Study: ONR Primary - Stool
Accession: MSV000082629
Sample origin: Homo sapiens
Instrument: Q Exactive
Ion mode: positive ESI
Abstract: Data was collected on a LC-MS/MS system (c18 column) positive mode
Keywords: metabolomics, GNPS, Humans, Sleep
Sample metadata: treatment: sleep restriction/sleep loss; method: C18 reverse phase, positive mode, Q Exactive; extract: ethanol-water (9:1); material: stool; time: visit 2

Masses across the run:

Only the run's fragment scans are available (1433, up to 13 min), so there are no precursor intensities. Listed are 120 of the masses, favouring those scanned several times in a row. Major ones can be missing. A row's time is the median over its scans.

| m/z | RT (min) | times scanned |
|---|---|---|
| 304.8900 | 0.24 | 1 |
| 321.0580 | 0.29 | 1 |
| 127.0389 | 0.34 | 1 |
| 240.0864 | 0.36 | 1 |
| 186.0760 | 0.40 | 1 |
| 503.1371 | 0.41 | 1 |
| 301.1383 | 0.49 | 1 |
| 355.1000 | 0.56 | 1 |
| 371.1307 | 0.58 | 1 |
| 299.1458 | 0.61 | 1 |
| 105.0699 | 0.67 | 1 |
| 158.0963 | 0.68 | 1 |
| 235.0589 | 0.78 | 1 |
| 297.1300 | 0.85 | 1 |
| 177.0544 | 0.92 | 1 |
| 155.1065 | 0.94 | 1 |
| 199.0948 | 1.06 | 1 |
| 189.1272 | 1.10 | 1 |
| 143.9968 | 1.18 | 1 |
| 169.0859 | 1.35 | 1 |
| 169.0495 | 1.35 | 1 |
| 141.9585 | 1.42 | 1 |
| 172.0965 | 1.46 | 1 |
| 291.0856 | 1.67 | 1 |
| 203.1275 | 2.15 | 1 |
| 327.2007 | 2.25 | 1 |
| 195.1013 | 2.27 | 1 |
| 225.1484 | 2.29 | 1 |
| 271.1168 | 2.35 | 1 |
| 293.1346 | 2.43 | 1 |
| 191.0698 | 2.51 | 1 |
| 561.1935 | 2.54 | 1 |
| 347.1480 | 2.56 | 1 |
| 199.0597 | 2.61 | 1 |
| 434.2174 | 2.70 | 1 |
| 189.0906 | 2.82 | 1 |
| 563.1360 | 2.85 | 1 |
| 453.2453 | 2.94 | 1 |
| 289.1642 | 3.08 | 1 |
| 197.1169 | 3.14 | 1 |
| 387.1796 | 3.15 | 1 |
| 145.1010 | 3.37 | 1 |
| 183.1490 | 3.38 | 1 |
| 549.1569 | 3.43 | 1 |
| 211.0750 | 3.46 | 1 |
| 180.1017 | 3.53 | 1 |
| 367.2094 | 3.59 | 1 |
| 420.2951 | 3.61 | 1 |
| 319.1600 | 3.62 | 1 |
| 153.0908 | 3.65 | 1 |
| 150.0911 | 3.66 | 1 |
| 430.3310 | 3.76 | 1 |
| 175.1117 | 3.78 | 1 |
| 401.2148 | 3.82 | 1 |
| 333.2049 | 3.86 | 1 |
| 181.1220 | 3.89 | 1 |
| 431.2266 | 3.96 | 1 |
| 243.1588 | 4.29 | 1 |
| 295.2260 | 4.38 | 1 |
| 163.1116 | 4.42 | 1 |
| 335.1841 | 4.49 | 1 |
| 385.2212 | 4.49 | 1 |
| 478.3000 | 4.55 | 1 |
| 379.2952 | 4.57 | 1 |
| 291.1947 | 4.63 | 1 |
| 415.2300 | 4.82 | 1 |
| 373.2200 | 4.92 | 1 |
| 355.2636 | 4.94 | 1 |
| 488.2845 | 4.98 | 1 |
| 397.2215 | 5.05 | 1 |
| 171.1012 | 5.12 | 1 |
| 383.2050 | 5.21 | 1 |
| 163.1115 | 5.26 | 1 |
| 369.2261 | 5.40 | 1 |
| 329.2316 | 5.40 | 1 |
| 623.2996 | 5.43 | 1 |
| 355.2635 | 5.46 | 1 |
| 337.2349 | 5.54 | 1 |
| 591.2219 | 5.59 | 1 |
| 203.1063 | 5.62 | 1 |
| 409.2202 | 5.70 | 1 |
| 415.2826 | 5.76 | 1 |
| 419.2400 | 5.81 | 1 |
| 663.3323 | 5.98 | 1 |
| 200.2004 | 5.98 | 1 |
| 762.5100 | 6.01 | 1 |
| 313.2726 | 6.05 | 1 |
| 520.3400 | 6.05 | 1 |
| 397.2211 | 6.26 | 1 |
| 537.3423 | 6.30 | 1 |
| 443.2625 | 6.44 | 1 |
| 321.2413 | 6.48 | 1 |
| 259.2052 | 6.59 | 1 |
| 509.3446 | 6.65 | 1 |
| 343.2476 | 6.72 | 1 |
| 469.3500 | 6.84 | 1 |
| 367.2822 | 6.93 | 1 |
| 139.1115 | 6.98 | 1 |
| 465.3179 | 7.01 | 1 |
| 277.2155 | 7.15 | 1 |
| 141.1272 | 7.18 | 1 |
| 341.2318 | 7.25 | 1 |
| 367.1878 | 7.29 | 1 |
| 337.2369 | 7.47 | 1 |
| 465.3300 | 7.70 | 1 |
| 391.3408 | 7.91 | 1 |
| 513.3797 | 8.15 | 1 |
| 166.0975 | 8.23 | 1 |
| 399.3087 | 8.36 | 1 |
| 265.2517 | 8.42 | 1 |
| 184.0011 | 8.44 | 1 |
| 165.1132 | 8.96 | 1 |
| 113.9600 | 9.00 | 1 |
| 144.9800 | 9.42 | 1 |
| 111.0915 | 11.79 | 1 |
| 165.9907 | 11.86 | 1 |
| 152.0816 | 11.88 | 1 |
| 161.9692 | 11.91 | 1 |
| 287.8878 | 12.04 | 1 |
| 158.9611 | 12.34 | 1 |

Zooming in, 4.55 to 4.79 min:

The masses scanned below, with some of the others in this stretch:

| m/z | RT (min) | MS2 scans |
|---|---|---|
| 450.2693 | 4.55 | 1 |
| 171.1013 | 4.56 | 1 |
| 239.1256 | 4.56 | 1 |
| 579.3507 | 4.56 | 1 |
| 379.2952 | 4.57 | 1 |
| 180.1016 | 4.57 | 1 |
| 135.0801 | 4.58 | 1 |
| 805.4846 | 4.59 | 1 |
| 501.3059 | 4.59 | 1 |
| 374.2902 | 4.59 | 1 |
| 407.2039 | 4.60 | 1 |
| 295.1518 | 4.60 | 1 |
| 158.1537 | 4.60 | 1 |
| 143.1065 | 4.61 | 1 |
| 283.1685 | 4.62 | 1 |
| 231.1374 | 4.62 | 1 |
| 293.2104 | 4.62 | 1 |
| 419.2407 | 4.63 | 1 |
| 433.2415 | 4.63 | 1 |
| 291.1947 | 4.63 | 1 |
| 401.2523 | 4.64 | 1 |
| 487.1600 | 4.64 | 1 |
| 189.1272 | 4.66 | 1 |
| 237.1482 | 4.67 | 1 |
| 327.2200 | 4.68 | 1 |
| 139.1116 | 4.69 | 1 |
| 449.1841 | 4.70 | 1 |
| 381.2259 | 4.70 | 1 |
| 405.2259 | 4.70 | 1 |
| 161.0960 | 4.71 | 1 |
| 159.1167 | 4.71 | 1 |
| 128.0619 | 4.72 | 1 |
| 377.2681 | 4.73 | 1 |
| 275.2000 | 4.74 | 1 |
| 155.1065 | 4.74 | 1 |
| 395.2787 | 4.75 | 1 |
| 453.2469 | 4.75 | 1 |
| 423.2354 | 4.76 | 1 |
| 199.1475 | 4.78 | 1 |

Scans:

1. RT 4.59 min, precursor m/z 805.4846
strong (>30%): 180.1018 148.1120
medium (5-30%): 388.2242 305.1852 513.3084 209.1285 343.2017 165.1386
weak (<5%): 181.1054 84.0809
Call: Low-mass fragments fit 165.1386 C10H17N2+, 148.1120 C10H14N+.

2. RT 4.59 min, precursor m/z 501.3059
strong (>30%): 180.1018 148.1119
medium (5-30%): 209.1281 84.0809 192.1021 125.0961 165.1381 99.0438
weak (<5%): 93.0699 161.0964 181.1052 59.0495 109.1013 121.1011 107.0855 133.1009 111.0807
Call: Tentative formulas, best first: C27H41N4O5+ 0.27. Low-mass fragments fit 165.1381 C10H17N2+, 148.1119 C10H14N+, 125.0961 C8H13O+, 99.0438 C5H7O2+, 84.0809 C5H10N+.

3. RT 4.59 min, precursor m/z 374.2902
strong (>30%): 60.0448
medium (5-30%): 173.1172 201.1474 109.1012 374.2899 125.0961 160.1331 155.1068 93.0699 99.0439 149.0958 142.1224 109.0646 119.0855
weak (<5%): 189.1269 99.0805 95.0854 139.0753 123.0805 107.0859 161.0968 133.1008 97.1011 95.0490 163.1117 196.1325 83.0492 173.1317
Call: Composition C20H40NO5+; not identified further. (p = 0.94).
Peak assignments: 60.0448 = C2H6NO+; 93.0699 = C7H9+; 95.0854 = C7H11+; 99.0439 = C5H7O2+; 99.0805 = C6H11O+; 107.0859 = C8H11+; 109.0646 = C7H9O+; 109.1012 = C8H13+; 119.0855 = C9H11+; 123.0805 = C8H11O+; 125.0961 = C8H13O+; 139.0753 = C8H11O2+; 142.1224 = C8H16NO+; 149.0958 = C10H13O+; 155.1068 = C9H15O2+; 160.1331 = C8H18NO2+; 161.0968 = C11H13O+; 173.1172 = C9H17O3+; 189.1269 = C13H17O+; 374.2899 = C20H40NO5+ precursor

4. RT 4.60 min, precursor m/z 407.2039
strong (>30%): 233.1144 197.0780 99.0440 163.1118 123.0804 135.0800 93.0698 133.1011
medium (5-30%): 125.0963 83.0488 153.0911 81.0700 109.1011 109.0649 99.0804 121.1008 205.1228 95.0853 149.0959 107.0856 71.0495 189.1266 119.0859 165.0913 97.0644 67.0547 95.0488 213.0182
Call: Tentative formulas, best first: C20H32NaO7+ 0.18. Low-mass fragments fit 165.0913 C10H13O2+, 163.1118 C11H15O+, 153.0911 C9H13O2+, 149.0959 C10H13O+, 135.0800 C9H11O+, 133.1011 C10H13+, 125.0963 C8H13O+, 123.0804 C8H11O+, 121.1008 C9H13+, 119.0859 C9H11+, 109.1011 C8H13+, 109.0649 C7H9O+, 107.0856 C8H11+, 99.0804 C6H11O+, 99.0440 C5H7O2+, 97.0644 C6H9O+, 95.0853 C7H11+, 95.0488 C6H7O+, 93.0698 C7H9+, 83.0488 C5H7O+, 81.0700 C6H9+, 71.0495 C4H7O+, 67.0547 C5H7+.

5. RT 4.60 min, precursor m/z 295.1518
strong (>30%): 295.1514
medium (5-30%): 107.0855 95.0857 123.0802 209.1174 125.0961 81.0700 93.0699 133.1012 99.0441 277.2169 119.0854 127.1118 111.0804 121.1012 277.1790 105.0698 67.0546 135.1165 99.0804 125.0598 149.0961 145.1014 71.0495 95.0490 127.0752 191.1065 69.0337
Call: Ion formula probably C14H24NaO5+. This ion alone may not settle the call. (p = 0.79).
Peak assignments: 67.0546 = C5H7+; 69.0337 = C4H5O+; 71.0495 = C4H7O+; 81.0700 = C6H9+; 93.0699 = C7H9+; 95.0490 = C6H7O+; 95.0857 = C7H11+; 99.0441 = C5H7O2+; 99.0804 = C6H11O+; 105.0698 = C8H9+; 107.0855 = C8H11+; 111.0804 = C7H11O+; 119.0854 = C9H11+; 121.1012 = C9H13+; 123.0802 = C8H11O+; 125.0598 = C7H9O2+; 125.0961 = C8H13O+; 127.0752 = C7H11O2+; 127.1118 = C8H15O+; 133.1012 = C10H13+; 135.1165 = C10H15+; 145.1014 = C11H13+; 149.0961 = C10H13O+; 191.1065 = C12H15O2+; 209.1174 = C12H17O3+; 295.1514 = C14H24NaO5+ precursor

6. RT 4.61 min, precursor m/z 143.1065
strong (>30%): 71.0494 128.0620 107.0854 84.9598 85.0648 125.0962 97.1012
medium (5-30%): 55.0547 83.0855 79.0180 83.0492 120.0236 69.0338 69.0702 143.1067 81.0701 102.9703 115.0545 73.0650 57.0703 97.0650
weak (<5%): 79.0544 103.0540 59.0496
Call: C8H15O2+; most likely C8H14O2 as [M+H]+. No structure assigned. (p = 0.86).
Peak assignments: 55.0547 = C4H7+ (loss of C4H8O2); 57.0703 = C4H9+ (loss of C4H6O2); 69.0338 = C4H5O+ (loss of C4H10O); 69.0702 = C5H9+ (loss of C3H6O2); 71.0494 = C4H7O+ (loss of C4H8O); 73.0650 = C4H9O+ (loss of C4H6O); 79.0544 = C6H7+; 81.0701 = C6H9+ (loss of C2H6O2); 83.0492 = C5H7O+ (loss of C3H8O); 83.0855 = C6H11+ (loss of C2H4O2); 85.0648 = C5H9O+ (loss of C3H6O); 97.0650 = C6H9O+ (loss of C2H6O); 97.1012 = C7H13+ (loss of CH2O2); 107.0854 = C8H11+ (loss of 2 H2O); 125.0962 = C8H13O+ (loss of H2O); 143.1067 = C8H15O2+ precursor

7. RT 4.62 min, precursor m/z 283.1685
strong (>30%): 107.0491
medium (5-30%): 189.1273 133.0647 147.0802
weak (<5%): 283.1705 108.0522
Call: Composition C19H23O2+; not identified further. (p = 1.00).
Peak assignments: 107.0491 = C7H7O+; 133.0647 = C9H9O+; 147.0802 = C10H11O+; 189.1273 = C13H17O+ (loss of C6H6O); 283.1705 = C19H23O2+ precursor

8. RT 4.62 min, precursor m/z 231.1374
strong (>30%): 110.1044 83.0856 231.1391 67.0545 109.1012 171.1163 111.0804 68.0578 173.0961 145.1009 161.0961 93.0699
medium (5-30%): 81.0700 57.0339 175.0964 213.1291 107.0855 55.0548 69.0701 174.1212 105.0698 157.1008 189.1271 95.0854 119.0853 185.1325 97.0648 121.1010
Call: Composition C15H19O2+; not identified further. (p = 0.99).
Peak assignments: 55.0548 = C4H7+; 57.0339 = C3H5O+; 67.0545 = C5H7+; 69.0701 = C5H9+; 81.0700 = C6H9+; 83.0856 = C6H11+; 93.0699 = C7H9+; 95.0854 = C7H11+; 97.0648 = C6H9O+; 105.0698 = C8H9+; 107.0855 = C8H11+; 109.1012 = C8H13+; 111.0804 = C7H11O+; 119.0853 = C9H11+; 121.1010 = C9H13+; 145.1009 = C11H13+ (loss of C4H6O2); 157.1008 = C12H13+ (loss of C3H6O2); 161.0961 = C11H13O+ (loss of C4H6O); 171.1163 = C13H15+ (loss of C2H4O2); 173.0961 = C12H13O+ (loss of C3H6O); 185.1325 = C14H17+ (loss of CH2O2); 189.1271 = C13H17O+ (loss of C2H2O); 231.1391 = C15H19O2+ precursor

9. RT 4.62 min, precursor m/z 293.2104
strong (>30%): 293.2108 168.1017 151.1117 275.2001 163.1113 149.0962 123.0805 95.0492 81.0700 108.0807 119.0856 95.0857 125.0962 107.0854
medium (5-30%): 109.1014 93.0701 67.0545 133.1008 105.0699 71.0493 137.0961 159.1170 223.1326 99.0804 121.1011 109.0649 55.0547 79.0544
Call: Composition C18H29O3+; not identified further. (p = 1.00).
Peak assignments: 55.0547 = C4H7+; 67.0545 = C5H7+; 71.0493 = C4H7O+; 79.0544 = C6H7+; 81.0700 = C6H9+; 93.0701 = C7H9+; 95.0492 = C6H7O+; 95.0857 = C7H11+; 99.0804 = C6H11O+; 105.0699 = C8H9+; 107.0854 = C8H11+; 109.0649 = C7H9O+; 109.1014 = C8H13+; 119.0856 = C9H11+; 121.1011 = C9H13+; 123.0805 = C8H11O+; 125.0962 = C8H13O+; 133.1008 = C10H13+; 137.0961 = C9H13O+; 149.0962 = C10H13O+; 151.1117 = C10H15O+; 159.1170 = C12H15+; 163.1113 = C11H15O+; 223.1326 = C13H19O3+ (loss of C5H10); 275.2001 = C18H27O2+ (loss of H2O); 293.2108 = C18H29O3+ precursor

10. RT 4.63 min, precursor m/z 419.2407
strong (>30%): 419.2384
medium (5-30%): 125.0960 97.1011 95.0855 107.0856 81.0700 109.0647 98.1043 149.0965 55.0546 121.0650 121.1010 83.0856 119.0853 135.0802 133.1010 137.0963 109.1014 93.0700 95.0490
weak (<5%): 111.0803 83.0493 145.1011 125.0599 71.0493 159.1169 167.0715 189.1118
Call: Ion formula probably C22H36NaO6+. (p = 0.63).
Peak assignments: 55.0546 = C4H7+; 71.0493 = C4H7O+; 81.0700 = C6H9+; 83.0493 = C5H7O+; 83.0856 = C6H11+; 93.0700 = C7H9+; 95.0490 = C6H7O+; 95.0855 = C7H11+; 97.1011 = C7H13+; 107.0856 = C8H11+; 109.0647 = C7H9O+; 109.1014 = C8H13+; 111.0803 = C7H11O+; 119.0853 = C9H11+; 121.0650 = C8H9O+; 121.1010 = C9H13+; 125.0599 = C7H9O2+; 125.0960 = C8H13O+; 133.1010 = C10H13+; 135.0802 = C9H11O+; 137.0963 = C9H13O+; 145.1011 = C11H13+; 149.0965 = C10H13O+; 159.1169 = C12H15+; 189.1118 = C9H17O4+; 419.2384 = C22H36NaO6+ precursor

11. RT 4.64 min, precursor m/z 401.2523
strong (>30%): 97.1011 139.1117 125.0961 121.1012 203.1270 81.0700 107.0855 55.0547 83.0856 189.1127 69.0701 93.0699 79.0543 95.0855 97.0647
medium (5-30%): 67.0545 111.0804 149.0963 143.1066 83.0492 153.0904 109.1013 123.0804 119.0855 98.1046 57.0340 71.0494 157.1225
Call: C21H37O7+; most likely C21H36O7 as [M+H]+. No structure assigned. This scan alone may not settle the call. (p = 0.72).
Peak assignments: 55.0547 = C4H7+; 57.0340 = C3H5O+; 67.0545 = C5H7+; 69.0701 = C5H9+; 71.0494 = C4H7O+; 79.0543 = C6H7+; 81.0700 = C6H9+; 83.0492 = C5H7O+; 83.0856 = C6H11+; 93.0699 = C7H9+; 95.0855 = C7H11+; 97.0647 = C6H9O+; 97.1011 = C7H13+; 107.0855 = C8H11+; 109.1013 = C8H13+; 111.0804 = C7H11O+; 119.0855 = C9H11+; 121.1012 = C9H13+; 123.0804 = C8H11O+; 125.0961 = C8H13O+; 139.1117 = C9H15O+; 143.1066 = C8H15O2+; 149.0963 = C10H13O+; 153.0904 = C9H13O2+; 157.1225 = C9H17O2+; 189.1127 = C9H17O4+; 203.1270 = C10H19O4+

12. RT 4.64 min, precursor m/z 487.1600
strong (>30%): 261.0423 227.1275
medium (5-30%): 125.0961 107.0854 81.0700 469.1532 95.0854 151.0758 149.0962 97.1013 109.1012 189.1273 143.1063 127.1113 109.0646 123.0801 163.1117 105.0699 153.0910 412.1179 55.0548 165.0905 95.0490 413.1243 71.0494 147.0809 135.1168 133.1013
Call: Tentative formulas, best first: C26H23N4O6+ 0.33. Low-mass fragments fit 163.1117 C11H15O+, 151.0758 C9H11O2+, 149.0962 C10H13O+, 143.1063 C8H15O2+, 135.1168 C10H15+, 133.1013 C10H13+, 127.1113 C8H15O+, 125.0961 C8H13O+, 123.0801 C8H11O+, 109.1012 C8H13+, 109.0646 C7H9O+, 107.0854 C8H11+, 105.0699 C8H9+, 97.1013 C7H13+, 95.0854 C7H11+, 95.0490 C6H7O+, 81.0700 C6H9+, 71.0494 C4H7O+, 55.0548 C4H7+.

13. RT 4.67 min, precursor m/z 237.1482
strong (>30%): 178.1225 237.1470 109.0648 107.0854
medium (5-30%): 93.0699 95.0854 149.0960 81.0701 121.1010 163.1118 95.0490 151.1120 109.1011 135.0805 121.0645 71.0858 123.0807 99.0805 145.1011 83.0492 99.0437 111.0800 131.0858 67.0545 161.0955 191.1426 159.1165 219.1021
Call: Composition C14H21O3+; not identified further. (p = 1.00).
Peak assignments: 67.0545 = C5H7+; 71.0858 = C5H11+; 81.0701 = C6H9+; 83.0492 = C5H7O+; 93.0699 = C7H9+; 95.0490 = C6H7O+; 95.0854 = C7H11+; 99.0437 = C5H7O2+; 99.0805 = C6H11O+; 107.0854 = C8H11+; 109.0648 = C7H9O+; 109.1011 = C8H13+; 111.0800 = C7H11O+; 121.0645 = C8H9O+; 121.1010 = C9H13+; 123.0807 = C8H11O+; 131.0858 = C10H11+; 135.0805 = C9H11O+; 145.1011 = C11H13+ (loss of C3H8O3); 149.0960 = C10H13O+ (loss of C4H8O2); 151.1120 = C10H15O+ (loss of C4H6O2); 159.1165 = C12H15+ (loss of C2H6O3); 161.0955 = C11H13O+ (loss of C3H8O2); 163.1118 = C11H15O+ (loss of C3H6O2); 191.1426 = C13H19O+ (loss of CH2O2); 237.1470 = C14H21O3+ precursor

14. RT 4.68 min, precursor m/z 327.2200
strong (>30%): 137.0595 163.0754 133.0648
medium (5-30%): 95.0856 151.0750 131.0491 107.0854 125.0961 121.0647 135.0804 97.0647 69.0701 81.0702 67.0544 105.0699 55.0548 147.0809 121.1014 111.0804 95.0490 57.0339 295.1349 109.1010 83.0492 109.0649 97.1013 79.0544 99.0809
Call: Low-mass fragments fit 135.0804 C9H11O+, 125.0961 C8H13O+, 121.1014 C9H13+, 121.0647 C8H9O+, 111.0804 C7H11O+, 109.1010 C8H13+, 109.0649 C7H9O+, 107.0854 C8H11+, 105.0699 C8H9+, 99.0809 C6H11O+, 97.1013 C7H13+, 97.0647 C6H9O+, 95.0856 C7H11+, 95.0490 C6H7O+, 83.0492 C5H7O+, 81.0702 C6H9+, 79.0544 C6H7+, 69.0701 C5H9+, 67.0544 C5H7+, 57.0339 C3H5O+.

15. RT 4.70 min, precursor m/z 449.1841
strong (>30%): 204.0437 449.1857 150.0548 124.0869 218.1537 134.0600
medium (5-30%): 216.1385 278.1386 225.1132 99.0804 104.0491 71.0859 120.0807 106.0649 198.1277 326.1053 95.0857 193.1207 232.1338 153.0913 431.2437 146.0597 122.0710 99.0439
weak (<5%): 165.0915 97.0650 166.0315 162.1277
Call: C21H29N4O5S+; most likely C21H28N4O5S as [M+H]+. No structure assigned. (p = 0.80).
Candidates for C21H28N4O5S [M+H]+, with the chance of each: CCCCCC(=O)CC(Nc1ccc(S(=O)(=O)Nc2nc(C)cc(C)n2)cc1)C(=O)O (in silico), p=11%; not listed, p=89%
Peak assignments: 71.0859 = C5H11+; 95.0857 = C7H11+; 97.0650 = C6H9O+; 99.0439 = C5H7O2+; 99.0804 = C6H11O+; 104.0491 = C7H6N+; 106.0649 = C7H8N+; 120.0807 = C8H10N+; 122.0710 = C6H8N3+; 124.0869 = C6H10N3+; 134.0600 = C8H8NO+; 146.0597 = C9H8NO+; 150.0548 = C8H8NO2+; 153.0913 = C9H13O2+; 162.1277 = C11H16N+; 165.0915 = C10H13O2+; 166.0315 = C8H8NOS+; 198.1277 = C14H16N+; 216.1385 = C14H18NO+; 218.1537 = C14H20NO+; 225.1132 = C13H13N4+; 232.1338 = C14H18NO2+; 278.1386 = C15H20NO4+; 326.1053 = C15H20NO5S+; 449.1857 = C21H29N4O5S+ precursor

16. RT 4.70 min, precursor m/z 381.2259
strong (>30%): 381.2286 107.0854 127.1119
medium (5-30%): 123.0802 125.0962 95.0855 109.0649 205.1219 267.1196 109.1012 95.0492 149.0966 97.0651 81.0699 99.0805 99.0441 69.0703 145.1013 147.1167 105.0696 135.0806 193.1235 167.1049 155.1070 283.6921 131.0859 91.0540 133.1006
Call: Ion formula probably C21H33O6+. (p = 0.64).
Peak assignments: 69.0703 = C5H9+; 81.0699 = C6H9+; 91.0540 = C7H7+; 95.0492 = C6H7O+; 95.0855 = C7H11+; 97.0651 = C6H9O+; 99.0441 = C5H7O2+; 99.0805 = C6H11O+; 105.0696 = C8H9+; 107.0854 = C8H11+; 109.0649 = C7H9O+; 109.1012 = C8H13+; 123.0802 = C8H11O+; 125.0962 = C8H13O+; 127.1119 = C8H15O+; 131.0859 = C10H11+; 133.1006 = C10H13+; 135.0806 = C9H11O+; 145.1013 = C11H13+; 147.1167 = C11H15+; 149.0966 = C10H13O+; 155.1070 = C9H15O2+; 205.1219 = C13H17O2+; 381.2286 = C21H33O6+ precursor

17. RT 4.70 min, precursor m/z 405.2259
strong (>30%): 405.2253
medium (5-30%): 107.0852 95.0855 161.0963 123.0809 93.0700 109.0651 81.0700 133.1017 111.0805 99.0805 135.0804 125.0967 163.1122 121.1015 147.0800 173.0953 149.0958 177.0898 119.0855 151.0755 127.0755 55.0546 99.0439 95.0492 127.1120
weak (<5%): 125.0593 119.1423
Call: Ion formula probably C23H33O6+. (p = 0.81).
Peak assignments: 55.0546 = C4H7+; 81.0700 = C6H9+; 93.0700 = C7H9+; 95.0492 = C6H7O+; 95.0855 = C7H11+; 99.0439 = C5H7O2+; 99.0805 = C6H11O+; 107.0852 = C8H11+; 109.0651 = C7H9O+; 111.0805 = C7H11O+; 119.0855 = C9H11+; 121.1015 = C9H13+; 123.0809 = C8H11O+; 125.0593 = C7H9O2+; 125.0967 = C8H13O+; 127.0755 = C7H11O2+; 127.1120 = C8H15O+; 133.1017 = C10H13+; 135.0804 = C9H11O+; 147.0800 = C10H11O+; 149.0958 = C10H13O+; 151.0755 = C9H11O2+; 161.0963 = C11H13O+; 163.1122 = C11H15O+; 173.0953 = C12H13O+; 405.2253 = C23H33O6+ precursor

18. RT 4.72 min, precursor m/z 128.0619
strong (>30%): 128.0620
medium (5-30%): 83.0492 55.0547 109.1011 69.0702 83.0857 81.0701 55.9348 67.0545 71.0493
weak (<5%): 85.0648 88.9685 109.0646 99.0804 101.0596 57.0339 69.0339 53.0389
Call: Low-mass fragments fit 67.0545 C5H7+, 53.0389 C4H5+.

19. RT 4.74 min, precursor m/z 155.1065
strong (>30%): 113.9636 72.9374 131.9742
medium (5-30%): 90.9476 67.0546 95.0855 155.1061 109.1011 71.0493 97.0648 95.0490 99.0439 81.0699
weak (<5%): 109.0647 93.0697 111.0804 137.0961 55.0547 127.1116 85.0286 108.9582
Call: C9H15O2+; most likely C9H14O2 as [M+H]+. No structure assigned. Some main peaks are unassigned, so the spectrum may be mixed.

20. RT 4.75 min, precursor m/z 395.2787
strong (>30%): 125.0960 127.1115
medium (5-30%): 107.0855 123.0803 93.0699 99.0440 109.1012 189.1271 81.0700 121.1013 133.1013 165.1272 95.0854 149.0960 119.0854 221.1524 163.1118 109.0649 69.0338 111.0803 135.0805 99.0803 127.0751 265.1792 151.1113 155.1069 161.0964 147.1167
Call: Ion formula probably C23H39O5+. This spectrum alone may not be enough to confirm it. (p = 0.67).
Peak assignments: 69.0338 = C4H5O+; 81.0700 = C6H9+; 93.0699 = C7H9+; 95.0854 = C7H11+; 99.0440 = C5H7O2+; 99.0803 = C6H11O+; 107.0855 = C8H11+; 109.0649 = C7H9O+; 109.1012 = C8H13+; 111.0803 = C7H11O+; 119.0854 = C9H11+; 121.1013 = C9H13+; 123.0803 = C8H11O+; 125.0960 = C8H13O+; 127.0751 = C7H11O2+; 127.1115 = C8H15O+; 133.1013 = C10H13+; 135.0805 = C9H11O+; 147.1167 = C11H15+; 149.0960 = C10H13O+; 151.1113 = C10H15O+; 155.1069 = C9H15O2+; 161.0964 = C11H13O+; 163.1118 = C11H15O+; 165.1272 = C11H17O+; 189.1271 = C13H17O+; 265.1792 = C16H25O3+

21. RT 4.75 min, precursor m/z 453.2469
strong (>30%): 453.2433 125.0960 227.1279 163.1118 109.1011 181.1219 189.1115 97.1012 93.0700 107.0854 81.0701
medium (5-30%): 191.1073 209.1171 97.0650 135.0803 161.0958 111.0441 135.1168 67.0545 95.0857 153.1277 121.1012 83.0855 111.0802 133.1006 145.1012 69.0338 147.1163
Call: The ion at 227.1279 would be the monomer if this is a proton-bound dimer. Tentative formulas, best first: C24H37O8+ 0.74. If C24H37O8+: assigned product ions: 227.1279 C12H19O4+, 209.1171 C12H17O3+, 191.1073 C12H15O2+, 189.1115 C9H17O4+, 181.1219 C11H17O2+, 163.1118 C11H15O+, 161.0958 C11H13O+, 153.1277 C10H17O+, 147.1163 C11H15+, 145.1012 C11H13+, 135.1168 C10H15+, 135.0803 C9H11O+, 133.1006 C10H13+, 125.0960 C8H13O+, 121.1012 C9H13+, 111.0802 C7H11O+, 111.0441 C6H7O2+, 109.1011 C8H13+, 107.0854 C8H11+, 97.1012 C7H13+, 97.0650 C6H9O+, 95.0857 C7H11+, 93.0700 C7H9+, 83.0855 C6H11+, 81.0701 C6H9+, 69.0338 C4H5O+, 67.0545 C5H7+.

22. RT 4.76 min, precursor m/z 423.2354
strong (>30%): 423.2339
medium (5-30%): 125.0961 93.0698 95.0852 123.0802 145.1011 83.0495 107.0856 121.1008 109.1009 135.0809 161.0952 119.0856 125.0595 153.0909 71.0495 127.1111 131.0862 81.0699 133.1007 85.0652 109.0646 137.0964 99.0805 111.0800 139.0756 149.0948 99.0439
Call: Tentative formulas, best first: C21H36NaO7+ 0.08. Low-mass fragments fit 145.1011 C11H13+, 139.0756 C8H11O2+, 137.0964 C9H13O+, 135.0809 C9H11O+, 133.1007 C10H13+, 125.0961 C8H13O+, 125.0595 C7H9O2+, 123.0802 C8H11O+, 121.1008 C9H13+, 119.0856 C9H11+, 111.0800 C7H11O+, 109.1009 C8H13+, 109.0646 C7H9O+, 107.0856 C8H11+, 99.0805 C6H11O+, 99.0439 C5H7O2+, 95.0852 C7H11+, 93.0698 C7H9+, 85.0652 C5H9O+, 83.0495 C5H7O+, 81.0699 C6H9+, 71.0495 C4H7O+.

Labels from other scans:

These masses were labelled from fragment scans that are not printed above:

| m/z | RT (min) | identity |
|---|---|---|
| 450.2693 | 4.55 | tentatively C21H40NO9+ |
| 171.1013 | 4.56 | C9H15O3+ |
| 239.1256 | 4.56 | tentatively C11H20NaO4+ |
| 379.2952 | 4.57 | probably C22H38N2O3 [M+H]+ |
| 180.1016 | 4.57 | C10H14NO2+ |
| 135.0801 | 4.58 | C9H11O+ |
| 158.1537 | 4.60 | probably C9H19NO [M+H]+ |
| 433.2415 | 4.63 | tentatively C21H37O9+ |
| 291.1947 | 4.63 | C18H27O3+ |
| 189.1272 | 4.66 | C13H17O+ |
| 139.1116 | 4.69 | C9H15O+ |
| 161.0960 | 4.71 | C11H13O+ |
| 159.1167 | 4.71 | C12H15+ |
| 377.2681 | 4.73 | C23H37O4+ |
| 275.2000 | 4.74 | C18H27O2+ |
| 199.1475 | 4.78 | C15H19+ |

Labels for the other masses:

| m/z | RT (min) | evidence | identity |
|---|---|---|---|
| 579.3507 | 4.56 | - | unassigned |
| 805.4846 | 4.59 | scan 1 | unassigned |
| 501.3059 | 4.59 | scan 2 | unassigned |
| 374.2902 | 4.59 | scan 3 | C20H40NO5+ |
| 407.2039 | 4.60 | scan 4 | unassigned |
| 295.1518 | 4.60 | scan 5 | tentatively C14H24NaO5+ |
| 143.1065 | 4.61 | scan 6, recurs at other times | probably C8H14O2 [M+H]+ (perhaps background, or a peak's tail) |
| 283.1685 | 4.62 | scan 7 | C19H23O2+ |
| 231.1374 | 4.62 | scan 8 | C15H19O2+ |
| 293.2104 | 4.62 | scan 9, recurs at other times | C18H29O3+ (perhaps background, or a peak's tail) |
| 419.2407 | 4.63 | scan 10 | tentatively C22H36NaO6+ |
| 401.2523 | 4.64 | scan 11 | probably C21H36O7 [M+H]+ |
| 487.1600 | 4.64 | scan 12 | unassigned |
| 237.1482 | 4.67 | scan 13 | C14H21O3+ |
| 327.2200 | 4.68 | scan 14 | unassigned |
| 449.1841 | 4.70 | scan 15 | probably C21H28N4O5S [M+H]+ |
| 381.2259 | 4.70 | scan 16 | tentatively C21H33O6+ |
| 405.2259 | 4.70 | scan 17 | tentatively C23H33O6+ |
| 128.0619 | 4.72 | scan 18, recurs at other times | unassigned (perhaps background, or a peak's tail) |
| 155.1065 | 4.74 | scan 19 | probably C9H14O2 [M+H]+ (the spectrum may be mixed) |
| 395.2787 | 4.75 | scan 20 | tentatively C23H39O5+ |
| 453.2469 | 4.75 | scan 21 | unassigned |
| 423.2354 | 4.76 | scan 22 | unassigned |